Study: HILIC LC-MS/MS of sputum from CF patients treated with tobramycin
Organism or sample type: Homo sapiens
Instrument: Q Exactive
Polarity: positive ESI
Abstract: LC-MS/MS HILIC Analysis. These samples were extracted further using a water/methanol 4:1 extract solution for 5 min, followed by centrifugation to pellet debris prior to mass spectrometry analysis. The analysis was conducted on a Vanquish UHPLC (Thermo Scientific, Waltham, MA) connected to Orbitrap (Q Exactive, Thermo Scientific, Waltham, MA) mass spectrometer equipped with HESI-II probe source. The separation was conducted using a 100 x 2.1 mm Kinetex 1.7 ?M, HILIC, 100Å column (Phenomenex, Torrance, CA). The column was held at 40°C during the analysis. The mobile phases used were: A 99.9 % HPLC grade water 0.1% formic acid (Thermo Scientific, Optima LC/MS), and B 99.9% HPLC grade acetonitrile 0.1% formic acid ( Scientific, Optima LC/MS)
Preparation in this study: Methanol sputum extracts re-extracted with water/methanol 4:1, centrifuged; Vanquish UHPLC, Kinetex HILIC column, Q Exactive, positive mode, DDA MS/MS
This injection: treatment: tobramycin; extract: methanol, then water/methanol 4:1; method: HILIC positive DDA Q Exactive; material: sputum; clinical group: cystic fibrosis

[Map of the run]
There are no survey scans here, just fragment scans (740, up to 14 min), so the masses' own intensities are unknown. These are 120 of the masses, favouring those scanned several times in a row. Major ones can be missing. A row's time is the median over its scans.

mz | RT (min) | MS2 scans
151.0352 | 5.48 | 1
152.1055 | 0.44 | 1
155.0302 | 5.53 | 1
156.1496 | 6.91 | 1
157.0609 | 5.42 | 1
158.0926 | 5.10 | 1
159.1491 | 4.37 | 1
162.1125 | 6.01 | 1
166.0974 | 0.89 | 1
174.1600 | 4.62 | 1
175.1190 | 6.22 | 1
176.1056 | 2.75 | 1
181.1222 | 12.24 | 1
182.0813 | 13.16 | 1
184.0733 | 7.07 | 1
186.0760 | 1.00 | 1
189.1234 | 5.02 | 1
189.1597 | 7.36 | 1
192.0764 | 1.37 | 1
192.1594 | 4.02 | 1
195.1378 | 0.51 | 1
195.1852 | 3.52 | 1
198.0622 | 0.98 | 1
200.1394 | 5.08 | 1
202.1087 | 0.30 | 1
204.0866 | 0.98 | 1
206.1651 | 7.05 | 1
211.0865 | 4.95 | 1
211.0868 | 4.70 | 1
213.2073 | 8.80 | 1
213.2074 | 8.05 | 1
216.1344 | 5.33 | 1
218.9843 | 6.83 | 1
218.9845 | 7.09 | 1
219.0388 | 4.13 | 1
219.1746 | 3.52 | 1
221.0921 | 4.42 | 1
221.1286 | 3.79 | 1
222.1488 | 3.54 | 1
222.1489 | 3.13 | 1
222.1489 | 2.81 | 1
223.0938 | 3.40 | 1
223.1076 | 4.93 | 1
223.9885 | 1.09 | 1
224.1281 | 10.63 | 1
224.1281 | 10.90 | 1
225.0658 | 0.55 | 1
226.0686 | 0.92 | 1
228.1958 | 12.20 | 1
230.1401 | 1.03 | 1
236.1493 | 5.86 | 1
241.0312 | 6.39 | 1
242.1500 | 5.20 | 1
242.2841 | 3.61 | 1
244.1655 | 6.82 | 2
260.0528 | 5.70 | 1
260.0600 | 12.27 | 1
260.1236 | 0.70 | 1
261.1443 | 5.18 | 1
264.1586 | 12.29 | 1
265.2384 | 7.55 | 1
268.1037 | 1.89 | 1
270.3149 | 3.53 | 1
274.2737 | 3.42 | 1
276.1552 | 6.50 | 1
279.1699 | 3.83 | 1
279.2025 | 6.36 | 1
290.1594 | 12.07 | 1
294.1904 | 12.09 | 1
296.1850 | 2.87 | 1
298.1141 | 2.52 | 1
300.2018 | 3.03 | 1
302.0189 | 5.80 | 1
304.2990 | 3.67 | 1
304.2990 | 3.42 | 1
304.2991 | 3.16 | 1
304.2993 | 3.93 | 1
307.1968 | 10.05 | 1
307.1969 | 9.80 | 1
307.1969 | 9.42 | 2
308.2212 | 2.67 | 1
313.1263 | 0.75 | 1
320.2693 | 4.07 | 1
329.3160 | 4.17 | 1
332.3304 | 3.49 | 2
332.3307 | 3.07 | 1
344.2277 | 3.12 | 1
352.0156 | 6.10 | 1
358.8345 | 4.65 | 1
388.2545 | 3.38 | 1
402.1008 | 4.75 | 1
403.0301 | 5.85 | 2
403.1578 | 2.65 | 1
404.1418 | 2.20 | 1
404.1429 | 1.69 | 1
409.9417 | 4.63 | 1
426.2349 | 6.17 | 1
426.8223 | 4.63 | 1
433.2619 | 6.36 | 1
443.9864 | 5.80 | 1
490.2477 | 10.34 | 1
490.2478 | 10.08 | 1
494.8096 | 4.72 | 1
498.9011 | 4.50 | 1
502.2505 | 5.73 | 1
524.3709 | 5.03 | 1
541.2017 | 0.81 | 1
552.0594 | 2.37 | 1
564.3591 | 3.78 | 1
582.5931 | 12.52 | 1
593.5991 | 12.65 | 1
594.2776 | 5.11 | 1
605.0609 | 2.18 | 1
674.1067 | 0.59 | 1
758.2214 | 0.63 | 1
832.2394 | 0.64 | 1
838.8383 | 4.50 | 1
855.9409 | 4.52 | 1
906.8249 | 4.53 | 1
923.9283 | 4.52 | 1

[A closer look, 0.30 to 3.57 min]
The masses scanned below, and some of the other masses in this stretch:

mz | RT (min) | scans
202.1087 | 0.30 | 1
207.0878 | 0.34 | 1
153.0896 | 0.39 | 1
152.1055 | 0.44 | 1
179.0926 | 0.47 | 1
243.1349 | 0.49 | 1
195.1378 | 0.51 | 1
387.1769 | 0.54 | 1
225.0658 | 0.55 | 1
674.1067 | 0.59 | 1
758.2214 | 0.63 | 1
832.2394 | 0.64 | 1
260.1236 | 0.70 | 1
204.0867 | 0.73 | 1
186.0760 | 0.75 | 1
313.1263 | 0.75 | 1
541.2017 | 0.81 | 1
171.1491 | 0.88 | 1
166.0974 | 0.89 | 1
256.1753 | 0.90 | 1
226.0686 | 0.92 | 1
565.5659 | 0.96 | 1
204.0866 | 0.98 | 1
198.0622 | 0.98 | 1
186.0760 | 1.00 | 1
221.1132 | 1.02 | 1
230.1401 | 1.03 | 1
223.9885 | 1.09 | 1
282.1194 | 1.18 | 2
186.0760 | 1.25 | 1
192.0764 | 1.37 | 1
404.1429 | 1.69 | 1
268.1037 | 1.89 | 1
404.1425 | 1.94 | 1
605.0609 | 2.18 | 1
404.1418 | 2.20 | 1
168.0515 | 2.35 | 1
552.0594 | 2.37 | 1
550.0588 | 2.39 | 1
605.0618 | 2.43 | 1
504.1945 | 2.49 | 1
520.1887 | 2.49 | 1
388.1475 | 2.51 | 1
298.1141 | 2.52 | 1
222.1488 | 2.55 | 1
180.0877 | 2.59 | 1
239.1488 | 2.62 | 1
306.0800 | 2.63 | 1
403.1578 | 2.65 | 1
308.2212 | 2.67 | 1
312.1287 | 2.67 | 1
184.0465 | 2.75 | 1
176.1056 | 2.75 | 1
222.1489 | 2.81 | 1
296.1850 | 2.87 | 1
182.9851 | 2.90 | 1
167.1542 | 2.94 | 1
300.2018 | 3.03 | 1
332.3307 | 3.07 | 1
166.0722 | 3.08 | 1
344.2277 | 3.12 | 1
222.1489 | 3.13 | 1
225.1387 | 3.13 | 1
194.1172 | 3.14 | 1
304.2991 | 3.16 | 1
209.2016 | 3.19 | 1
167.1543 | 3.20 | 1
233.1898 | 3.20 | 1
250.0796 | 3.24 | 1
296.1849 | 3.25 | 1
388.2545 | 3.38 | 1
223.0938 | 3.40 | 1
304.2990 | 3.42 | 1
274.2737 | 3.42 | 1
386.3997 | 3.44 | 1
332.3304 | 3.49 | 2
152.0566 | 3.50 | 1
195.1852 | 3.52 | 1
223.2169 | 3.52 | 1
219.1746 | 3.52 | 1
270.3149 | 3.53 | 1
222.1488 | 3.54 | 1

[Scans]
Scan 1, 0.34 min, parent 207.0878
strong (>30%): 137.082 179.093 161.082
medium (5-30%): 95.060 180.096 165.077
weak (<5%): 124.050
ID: Composition C9H11N4O2+; not identified further. Confidence 0.99.
Peak assignments:
- m/z 179.093 C8H11N4O+ loss of CO
- m/z 165.077 C7H9N4O+ loss of C2H2O
- m/z 161.082 C8H9N4+ loss of CH2O2
- m/z 137.082 C6H9N4+ loss of C3H2O2
- m/z 124.050 C5H6N3O+ loss of C4H5NO
- m/z 95.060 C5H7N2+ loss of C4H4N2O2

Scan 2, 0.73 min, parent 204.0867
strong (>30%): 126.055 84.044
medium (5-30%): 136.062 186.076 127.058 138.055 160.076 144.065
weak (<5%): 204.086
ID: Composition C8H14NO5+; not identified further. Confidence 1.00.
Peak assignments:
- m/z 204.086 precursor
- m/z 186.076 C8H12NO4+ loss of H2O
- m/z 144.065 C6H10NO3+ loss of C2H4O2
- m/z 138.055 C7H8NO2+
- m/z 126.055 C6H8NO2+ loss of C2H6O3
- m/z 84.044 C4H6NO+ loss of C4H8O4

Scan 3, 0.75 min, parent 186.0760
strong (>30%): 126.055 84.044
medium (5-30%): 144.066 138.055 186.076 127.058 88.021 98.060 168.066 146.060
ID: Composition C8H12NO4+; not identified further. Confidence 1.00.
Peak assignments:
- m/z 186.076 precursor
- m/z 168.066 C8H10NO3+ loss of H2O
- m/z 144.066 C6H10NO3+ loss of C2H2O
- m/z 138.055 C7H8NO2+ loss of CH4O2
- m/z 126.055 C6H8NO2+ loss of C2H4O2
- m/z 98.060 C5H8NO+ loss of C3H4O3
- m/z 84.044 C4H6NO+ loss of C4H6O3

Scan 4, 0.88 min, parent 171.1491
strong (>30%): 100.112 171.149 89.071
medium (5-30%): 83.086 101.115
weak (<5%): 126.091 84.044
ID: C9H19N2O+; most likely C9H18N2O as [M+H]+. No structure assigned. Confidence 0.96.
Ranked candidates for C9H18N2O [M+H]+:
- 0.16 1-Cyclohexyl-3-ethylurea, CCNC(=O)NC1CCCCC1
- 0.07 2-amino-N-cyclohexylpropanamide, CC(N)C(=O)NC1CCCCC1
- 0.77 none of these
Peak assignments:
- m/z 171.149 precursor
- m/z 126.091 C7H12NO+ loss of C2H7N
- m/z 100.112 C6H14N+ loss of C3H5NO
- m/z 89.071 C3H9N2O+ loss of C6H10
- m/z 84.044 C4H6NO+ loss of C5H13N
- m/z 83.086 C6H11+ loss of C3H8N2O

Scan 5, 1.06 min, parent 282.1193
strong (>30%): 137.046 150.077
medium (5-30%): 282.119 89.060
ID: Composition C11H16N5O4+; not identified further. Confidence 0.92.
Peak assignments:
- m/z 282.119 precursor
- m/z 150.077 C6H8N5+ loss of C5H8O4
- m/z 137.046 C5H5N4O+ loss of C6H11NO3
- m/z 89.060 C4H9O2+ loss of C7H7N5O2

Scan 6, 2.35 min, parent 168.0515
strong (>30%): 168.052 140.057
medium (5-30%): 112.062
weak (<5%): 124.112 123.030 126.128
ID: [M+H]+ of C5H5N5O2, probably 8-Hydroxy-guanine, Nc1nc(=O)c2[nH]c(=O)[nH]c2[nH]1. Confidence 0.86. Class: Imidazopyrimidines.
Ranked candidates for C5H5N5O2 [M+H]+:
- 0.86 8-Hydroxy-guanine, Nc1nc(=O)c2[nH]c(=O)[nH]c2[nH]1
- 0.14 none of these
Peak assignments:
- m/z 168.052 precursor
- m/z 123.030 C4H3N4O+ loss of CH3NO

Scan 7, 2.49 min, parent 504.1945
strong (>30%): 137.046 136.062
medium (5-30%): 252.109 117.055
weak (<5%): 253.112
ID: Fragments with one fitting formula: 137.046 C5H5N4O+, 136.062 C5H6N5+, 117.055 C5H9O3+. Tentative formulas, best first: C20H34N5O6S2+, score 0.32. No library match.

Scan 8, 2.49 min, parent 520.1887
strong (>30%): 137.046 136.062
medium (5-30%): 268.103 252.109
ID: Tentative formulas, best first: C19H30N5O12+, score 0.51. Top candidate: [M+H]+ of C19H29N5O12. Under C19H30N5O12+: peaks explained: 137.046 C5H5N4O+, 136.062 C5H6N5+. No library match.

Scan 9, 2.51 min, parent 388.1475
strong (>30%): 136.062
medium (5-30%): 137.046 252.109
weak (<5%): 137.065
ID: Fragments with one fitting formula: 137.046 C5H5N4O+, 136.062 C5H6N5+. No confident formula. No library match.

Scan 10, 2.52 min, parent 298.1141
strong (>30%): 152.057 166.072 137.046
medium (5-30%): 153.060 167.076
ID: Tentative composition C11H16N5O5+. Confidence 0.60.
Peak assignments:
- m/z 166.072 C6H8N5O+ loss of C5H8O4
- m/z 152.057 C5H6N5O+ loss of C6H10O4
- m/z 137.046 C5H5N4O+ loss of C6H11NO4

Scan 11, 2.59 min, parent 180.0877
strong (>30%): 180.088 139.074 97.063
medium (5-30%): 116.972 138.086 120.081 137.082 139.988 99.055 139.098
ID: Neutral losses: HNCO to 137.082. Fragments with one fitting formula: 137.082 C6H9N4+, 120.081 C8H10N+, 99.055 C4H7N2O+. No confident formula. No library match.

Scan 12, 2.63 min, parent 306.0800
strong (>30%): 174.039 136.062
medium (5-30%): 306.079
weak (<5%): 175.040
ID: Tentative composition C10H13N5NaO5+. This scan alone may not settle the call. Confidence 0.67.
Ranked candidates for C10H13N5O5 [M+Na]+:
- 0.31 Guanosine, Nc1nc2c(ncn2C2OC(CO)C(O)C2O)c(=O)[nH]1
- 0.69 none of these
Peak assignments:
- m/z 306.079 precursor
- m/z 174.039 C5H5N5NaO+ loss of C5H8O4
- m/z 136.062 C5H6N5+ loss of C5H7NaO5

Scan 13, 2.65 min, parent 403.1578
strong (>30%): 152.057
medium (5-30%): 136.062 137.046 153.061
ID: Fragments with one fitting formula: 137.046 C5H5N4O+, 136.062 C5H6N5+. No confident formula. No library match.

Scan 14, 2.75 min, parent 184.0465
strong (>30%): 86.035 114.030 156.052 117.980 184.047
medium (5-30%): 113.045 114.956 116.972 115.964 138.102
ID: [M+H]+ of C5H5N5O3, probably Spiroiminodihydantoin, NC1=NC2(NC(=O)NC2=O)C(=O)N1. Confidence 0.71.
Ranked candidates for C5H5N5O3 [M+H]+:
- 0.71 Spiroiminodihydantoin, NC1=NC2(NC(=O)NC2=O)C(=O)N1
- 0.03 2-amino-8-hydroperoxy-1,7-dihydropurin-6-one, Nc1nc2nc(OO)[nH]c2c(=O)[nH]1
- 0.26 none of these
Peak assignments:
- m/z 184.047 precursor
- m/z 114.030 C3H4N3O2+ loss of C2H2N2O

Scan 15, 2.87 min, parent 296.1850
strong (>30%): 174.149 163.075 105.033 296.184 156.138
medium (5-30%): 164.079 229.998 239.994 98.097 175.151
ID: Fragments with one fitting formula: 174.149 C9H20NO2+, 156.138 C9H18NO+, 98.097 C6H12N+. Tentative formulas, best first: C16H26NO4+, score 0.39. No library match.

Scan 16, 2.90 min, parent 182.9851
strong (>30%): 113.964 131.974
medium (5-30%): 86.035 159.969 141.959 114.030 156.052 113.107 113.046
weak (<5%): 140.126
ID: Likely inorganic or metal-containing ion. Confidence 0.80.

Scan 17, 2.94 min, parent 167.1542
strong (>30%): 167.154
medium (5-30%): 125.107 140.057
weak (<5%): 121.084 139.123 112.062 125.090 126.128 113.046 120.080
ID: Composition C10H19N2+; not identified further. This scan alone may not settle the call.

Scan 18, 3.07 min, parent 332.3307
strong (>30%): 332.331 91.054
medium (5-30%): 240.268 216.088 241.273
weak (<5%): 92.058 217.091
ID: [M]+ of C23H42N; a weak lead is Benzyl-dimethyl-tetradecylammonium, CCCCCCCCCCCCCC[N+](C)(C)Cc1ccccc1 or something close to it. This scan alone may not settle the call. Confidence 0.59.
Peak assignments:
- m/z 332.331 precursor
- m/z 240.268 C16H34N+ loss of C7H8
- m/z 91.054 C7H7+

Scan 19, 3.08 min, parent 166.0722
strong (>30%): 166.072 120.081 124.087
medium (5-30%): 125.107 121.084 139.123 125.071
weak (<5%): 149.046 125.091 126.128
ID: Tentative composition C6H8N5O+. Some main peaks are unassigned, so the spectrum may be mixed.

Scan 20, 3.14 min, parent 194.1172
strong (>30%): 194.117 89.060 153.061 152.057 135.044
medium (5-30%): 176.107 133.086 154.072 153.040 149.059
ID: Composition C11H16NO2+; not identified further.

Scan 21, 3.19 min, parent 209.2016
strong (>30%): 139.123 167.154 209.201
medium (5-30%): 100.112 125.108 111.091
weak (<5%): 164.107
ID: Composition C13H25N2+; not identified further. Confidence 0.99.
Peak assignments:
- m/z 209.201 precursor
- m/z 167.154 C10H19N2+ loss of C3H6
- m/z 139.123 C8H15N2+ loss of C5H10
- m/z 125.108 C7H13N2+ loss of C6H12
- m/z 111.091 C6H11N2+ loss of C7H14
- m/z 100.112 C6H14N+ loss of C7H11N

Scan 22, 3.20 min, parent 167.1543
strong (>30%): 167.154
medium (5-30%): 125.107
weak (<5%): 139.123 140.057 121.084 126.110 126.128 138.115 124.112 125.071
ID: Composition C10H19N2+; not identified further. Confidence 0.99.
Peak assignments:
- m/z 167.154 precursor
- m/z 139.123 C8H15N2+ loss of C2H4
- m/z 126.128 C8H16N+ loss of C2H3N
- m/z 125.107 C7H13N2+ loss of C3H6
- m/z 124.112 C8H14N+ loss of C2H5N

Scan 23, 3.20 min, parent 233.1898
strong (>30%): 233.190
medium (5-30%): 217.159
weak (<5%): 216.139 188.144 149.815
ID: C16H25O+; most likely C16H24O as [M+H]+. No structure assigned. Confidence 0.77.
Ranked candidates for C16H24O [M+H]+:
- 0.11 1-(2,6,6-Trimethyl-2-cyclohexen-1-yl)-1,6-heptadien-3-one, C=CCCC(=O)C=CC1C(C)=CCCC1(C)C
- 0.89 none of these
Peak assignments:
- m/z 233.190 precursor
- m/z 217.159 C15H21O+ loss of CH4

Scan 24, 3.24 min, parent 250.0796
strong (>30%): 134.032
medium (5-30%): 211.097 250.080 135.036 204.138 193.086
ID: Tentatively Deoxycytidine, N=c1ccn(C2CC(O)C(CO)O2)c(O)n1 (C9H13N3O4, [M+Na]+). Confidence 0.62.
Ranked candidates for C9H13N3O4 [M+Na]+:
- 0.62 Deoxycytidine, N=c1ccn(C2CC(O)C(CO)O2)c(O)n1
- 0.04 CC1OC(n2ccc(N)nc2=O)C(O)C1O
- 0.34 none of these
Peak assignments:
- m/z 250.080 precursor
- m/z 134.032 C4H5N3NaO+ loss of C5H8O3

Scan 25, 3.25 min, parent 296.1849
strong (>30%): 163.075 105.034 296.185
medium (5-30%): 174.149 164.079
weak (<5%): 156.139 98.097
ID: Fragments with one fitting formula: 174.149 C9H20NO2+. Tentative formulas, best first: C16H26NO4+, score 0.32. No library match.

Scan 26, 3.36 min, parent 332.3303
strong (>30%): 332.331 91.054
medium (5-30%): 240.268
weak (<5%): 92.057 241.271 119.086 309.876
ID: Composition C23H42N+; not identified further. Confidence 1.00.
Peak assignments:
- m/z 332.331 precursor
- m/z 240.268 C16H34N+ loss of C7H8
- m/z 119.086 C9H11+
- m/z 91.054 C7H7+

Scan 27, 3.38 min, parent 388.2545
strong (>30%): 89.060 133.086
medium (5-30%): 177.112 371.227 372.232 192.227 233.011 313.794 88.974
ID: [M+NH4]+ of C16H34O9: Octaethylene glycol, OCCOCCOCCOCCOCCOCCOCCOCCO, or an isomer much like it. Confidence 0.90.
Ranked candidates for C16H34O9 [M+NH4]+:
- 0.48 Octaethylene glycol, OCCOCCOCCOCCOCCOCCOCCOCCO
- 0.52 none of these
Peak assignments:
- m/z 371.227 C16H35O9+ loss of NH3
- m/z 177.112 C8H17O4+
- m/z 133.086 C6H13O3+
- m/z 89.060 C4H9O2+

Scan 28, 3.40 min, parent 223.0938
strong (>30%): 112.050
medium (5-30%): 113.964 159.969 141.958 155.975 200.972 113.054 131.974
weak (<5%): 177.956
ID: Composition C8H11N6O2+; not identified further. Confidence 0.97.
Peak assignments:
- m/z 112.050 C4H6N3O+ loss of C4H5N3O

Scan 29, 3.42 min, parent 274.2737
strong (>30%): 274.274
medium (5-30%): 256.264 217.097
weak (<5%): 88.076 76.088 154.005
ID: Composition C16H36NO2+; not identified further.

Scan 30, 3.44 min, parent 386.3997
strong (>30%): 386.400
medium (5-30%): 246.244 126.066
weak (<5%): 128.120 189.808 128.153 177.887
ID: Composition C24H52NO2+; not identified further. This scan alone may not settle the call.

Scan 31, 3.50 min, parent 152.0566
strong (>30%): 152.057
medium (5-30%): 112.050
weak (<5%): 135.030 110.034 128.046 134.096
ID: Composition C5H6N5O+; not identified further. Confidence 1.00.
Peak assignments:
- m/z 152.057 precursor
- m/z 135.030 C5H3N4O+ loss of NH3
- m/z 112.050 C4H6N3O+ loss of CN2
- m/z 110.034 C4H4N3O+ loss of CH2N2

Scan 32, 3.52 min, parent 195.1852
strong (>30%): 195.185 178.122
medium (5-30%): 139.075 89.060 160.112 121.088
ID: No confident formula. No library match.

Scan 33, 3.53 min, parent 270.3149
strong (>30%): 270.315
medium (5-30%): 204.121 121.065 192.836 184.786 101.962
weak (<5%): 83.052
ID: Tentative composition C18H40N+. This scan alone may not settle the call.

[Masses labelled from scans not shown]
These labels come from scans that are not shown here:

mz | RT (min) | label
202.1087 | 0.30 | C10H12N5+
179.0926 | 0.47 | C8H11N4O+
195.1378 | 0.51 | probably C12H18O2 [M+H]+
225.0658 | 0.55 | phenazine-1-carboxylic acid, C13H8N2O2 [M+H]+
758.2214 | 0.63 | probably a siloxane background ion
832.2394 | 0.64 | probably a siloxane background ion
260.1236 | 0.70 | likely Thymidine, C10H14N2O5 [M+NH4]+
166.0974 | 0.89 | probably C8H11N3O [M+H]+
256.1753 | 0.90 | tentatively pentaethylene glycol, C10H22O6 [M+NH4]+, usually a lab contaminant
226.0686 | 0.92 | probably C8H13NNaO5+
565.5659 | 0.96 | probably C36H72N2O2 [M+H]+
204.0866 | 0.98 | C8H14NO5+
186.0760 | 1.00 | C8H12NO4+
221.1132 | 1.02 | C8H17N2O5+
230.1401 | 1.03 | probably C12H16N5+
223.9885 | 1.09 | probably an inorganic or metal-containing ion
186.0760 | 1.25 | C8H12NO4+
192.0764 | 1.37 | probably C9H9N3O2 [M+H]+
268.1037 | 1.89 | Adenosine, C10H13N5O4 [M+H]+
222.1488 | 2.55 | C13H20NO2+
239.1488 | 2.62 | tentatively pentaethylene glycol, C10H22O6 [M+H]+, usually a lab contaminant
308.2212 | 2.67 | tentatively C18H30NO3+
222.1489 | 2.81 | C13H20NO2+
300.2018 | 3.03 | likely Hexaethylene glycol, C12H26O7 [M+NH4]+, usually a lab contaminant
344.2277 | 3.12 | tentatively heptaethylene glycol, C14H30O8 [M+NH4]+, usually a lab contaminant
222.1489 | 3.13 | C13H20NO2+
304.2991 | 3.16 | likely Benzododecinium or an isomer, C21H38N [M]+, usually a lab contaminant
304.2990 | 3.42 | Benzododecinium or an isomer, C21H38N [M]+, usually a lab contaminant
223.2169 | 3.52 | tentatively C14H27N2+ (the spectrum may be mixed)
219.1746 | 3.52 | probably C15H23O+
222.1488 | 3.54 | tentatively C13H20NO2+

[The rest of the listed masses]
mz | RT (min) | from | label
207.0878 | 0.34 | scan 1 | C9H11N4O2+
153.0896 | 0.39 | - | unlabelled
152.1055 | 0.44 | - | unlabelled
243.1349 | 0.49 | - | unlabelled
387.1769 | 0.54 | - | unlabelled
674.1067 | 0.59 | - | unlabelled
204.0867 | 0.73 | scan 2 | C8H14NO5+
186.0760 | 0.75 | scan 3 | C8H12NO4+
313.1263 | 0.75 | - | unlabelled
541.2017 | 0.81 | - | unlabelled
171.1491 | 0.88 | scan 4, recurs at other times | probably C9H18N2O [M+H]+ (perhaps background, or a peak's tail)
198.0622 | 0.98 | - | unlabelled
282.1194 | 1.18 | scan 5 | C11H16N5O4+
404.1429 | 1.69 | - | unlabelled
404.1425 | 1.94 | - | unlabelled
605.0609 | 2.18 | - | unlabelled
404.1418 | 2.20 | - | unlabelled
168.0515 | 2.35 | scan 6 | likely 8-Hydroxy-guanine, C5H5N5O2 [M+H]+
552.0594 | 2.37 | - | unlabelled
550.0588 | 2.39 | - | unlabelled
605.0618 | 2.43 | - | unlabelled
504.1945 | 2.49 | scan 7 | unlabelled
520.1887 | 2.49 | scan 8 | unlabelled
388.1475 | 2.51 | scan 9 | unlabelled
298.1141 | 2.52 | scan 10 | tentatively C11H16N5O5+
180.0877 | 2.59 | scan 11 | unlabelled
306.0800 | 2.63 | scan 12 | tentatively C10H13N5NaO5+
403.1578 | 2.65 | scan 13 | unlabelled
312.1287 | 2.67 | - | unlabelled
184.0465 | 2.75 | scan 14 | likely Spiroiminodihydantoin, C5H5N5O3 [M+H]+
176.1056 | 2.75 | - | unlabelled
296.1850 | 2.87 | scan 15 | unlabelled
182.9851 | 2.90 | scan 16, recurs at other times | probably an inorganic or metal-containing ion (perhaps background, or a peak's tail)
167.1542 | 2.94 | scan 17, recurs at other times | probably C10H19N2+ (perhaps background, or a peak's tail)
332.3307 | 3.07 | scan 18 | tentatively Benzyl-dimethyl-tetradecylammonium or an isomer, C23H42N [M]+, usually a lab contaminant
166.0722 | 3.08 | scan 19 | tentatively C6H8N5O+ (the spectrum may be mixed)
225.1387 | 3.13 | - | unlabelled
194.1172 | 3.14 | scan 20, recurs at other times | probably C11H16NO2+ (perhaps background, or a peak's tail)
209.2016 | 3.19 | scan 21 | C13H25N2+
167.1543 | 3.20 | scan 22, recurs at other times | C10H19N2+ (perhaps background, or a peak's tail)
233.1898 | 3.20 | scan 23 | probably C16H24O [M+H]+
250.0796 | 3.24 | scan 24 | tentatively Deoxycytidine, C9H13N3O4 [M+Na]+
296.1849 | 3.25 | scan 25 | unlabelled
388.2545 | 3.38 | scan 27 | Octaethylene glycol or an isomer, C16H34O9 [M+NH4]+, usually a lab contaminant
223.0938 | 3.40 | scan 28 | C8H11N6O2+
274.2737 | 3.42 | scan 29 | probably C16H36NO2+
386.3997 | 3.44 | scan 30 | probably C24H52NO2+
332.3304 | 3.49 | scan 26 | C23H42N+
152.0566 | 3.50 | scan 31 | C5H6N5O+
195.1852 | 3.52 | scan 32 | unlabelled
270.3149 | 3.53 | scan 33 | tentatively C18H40N+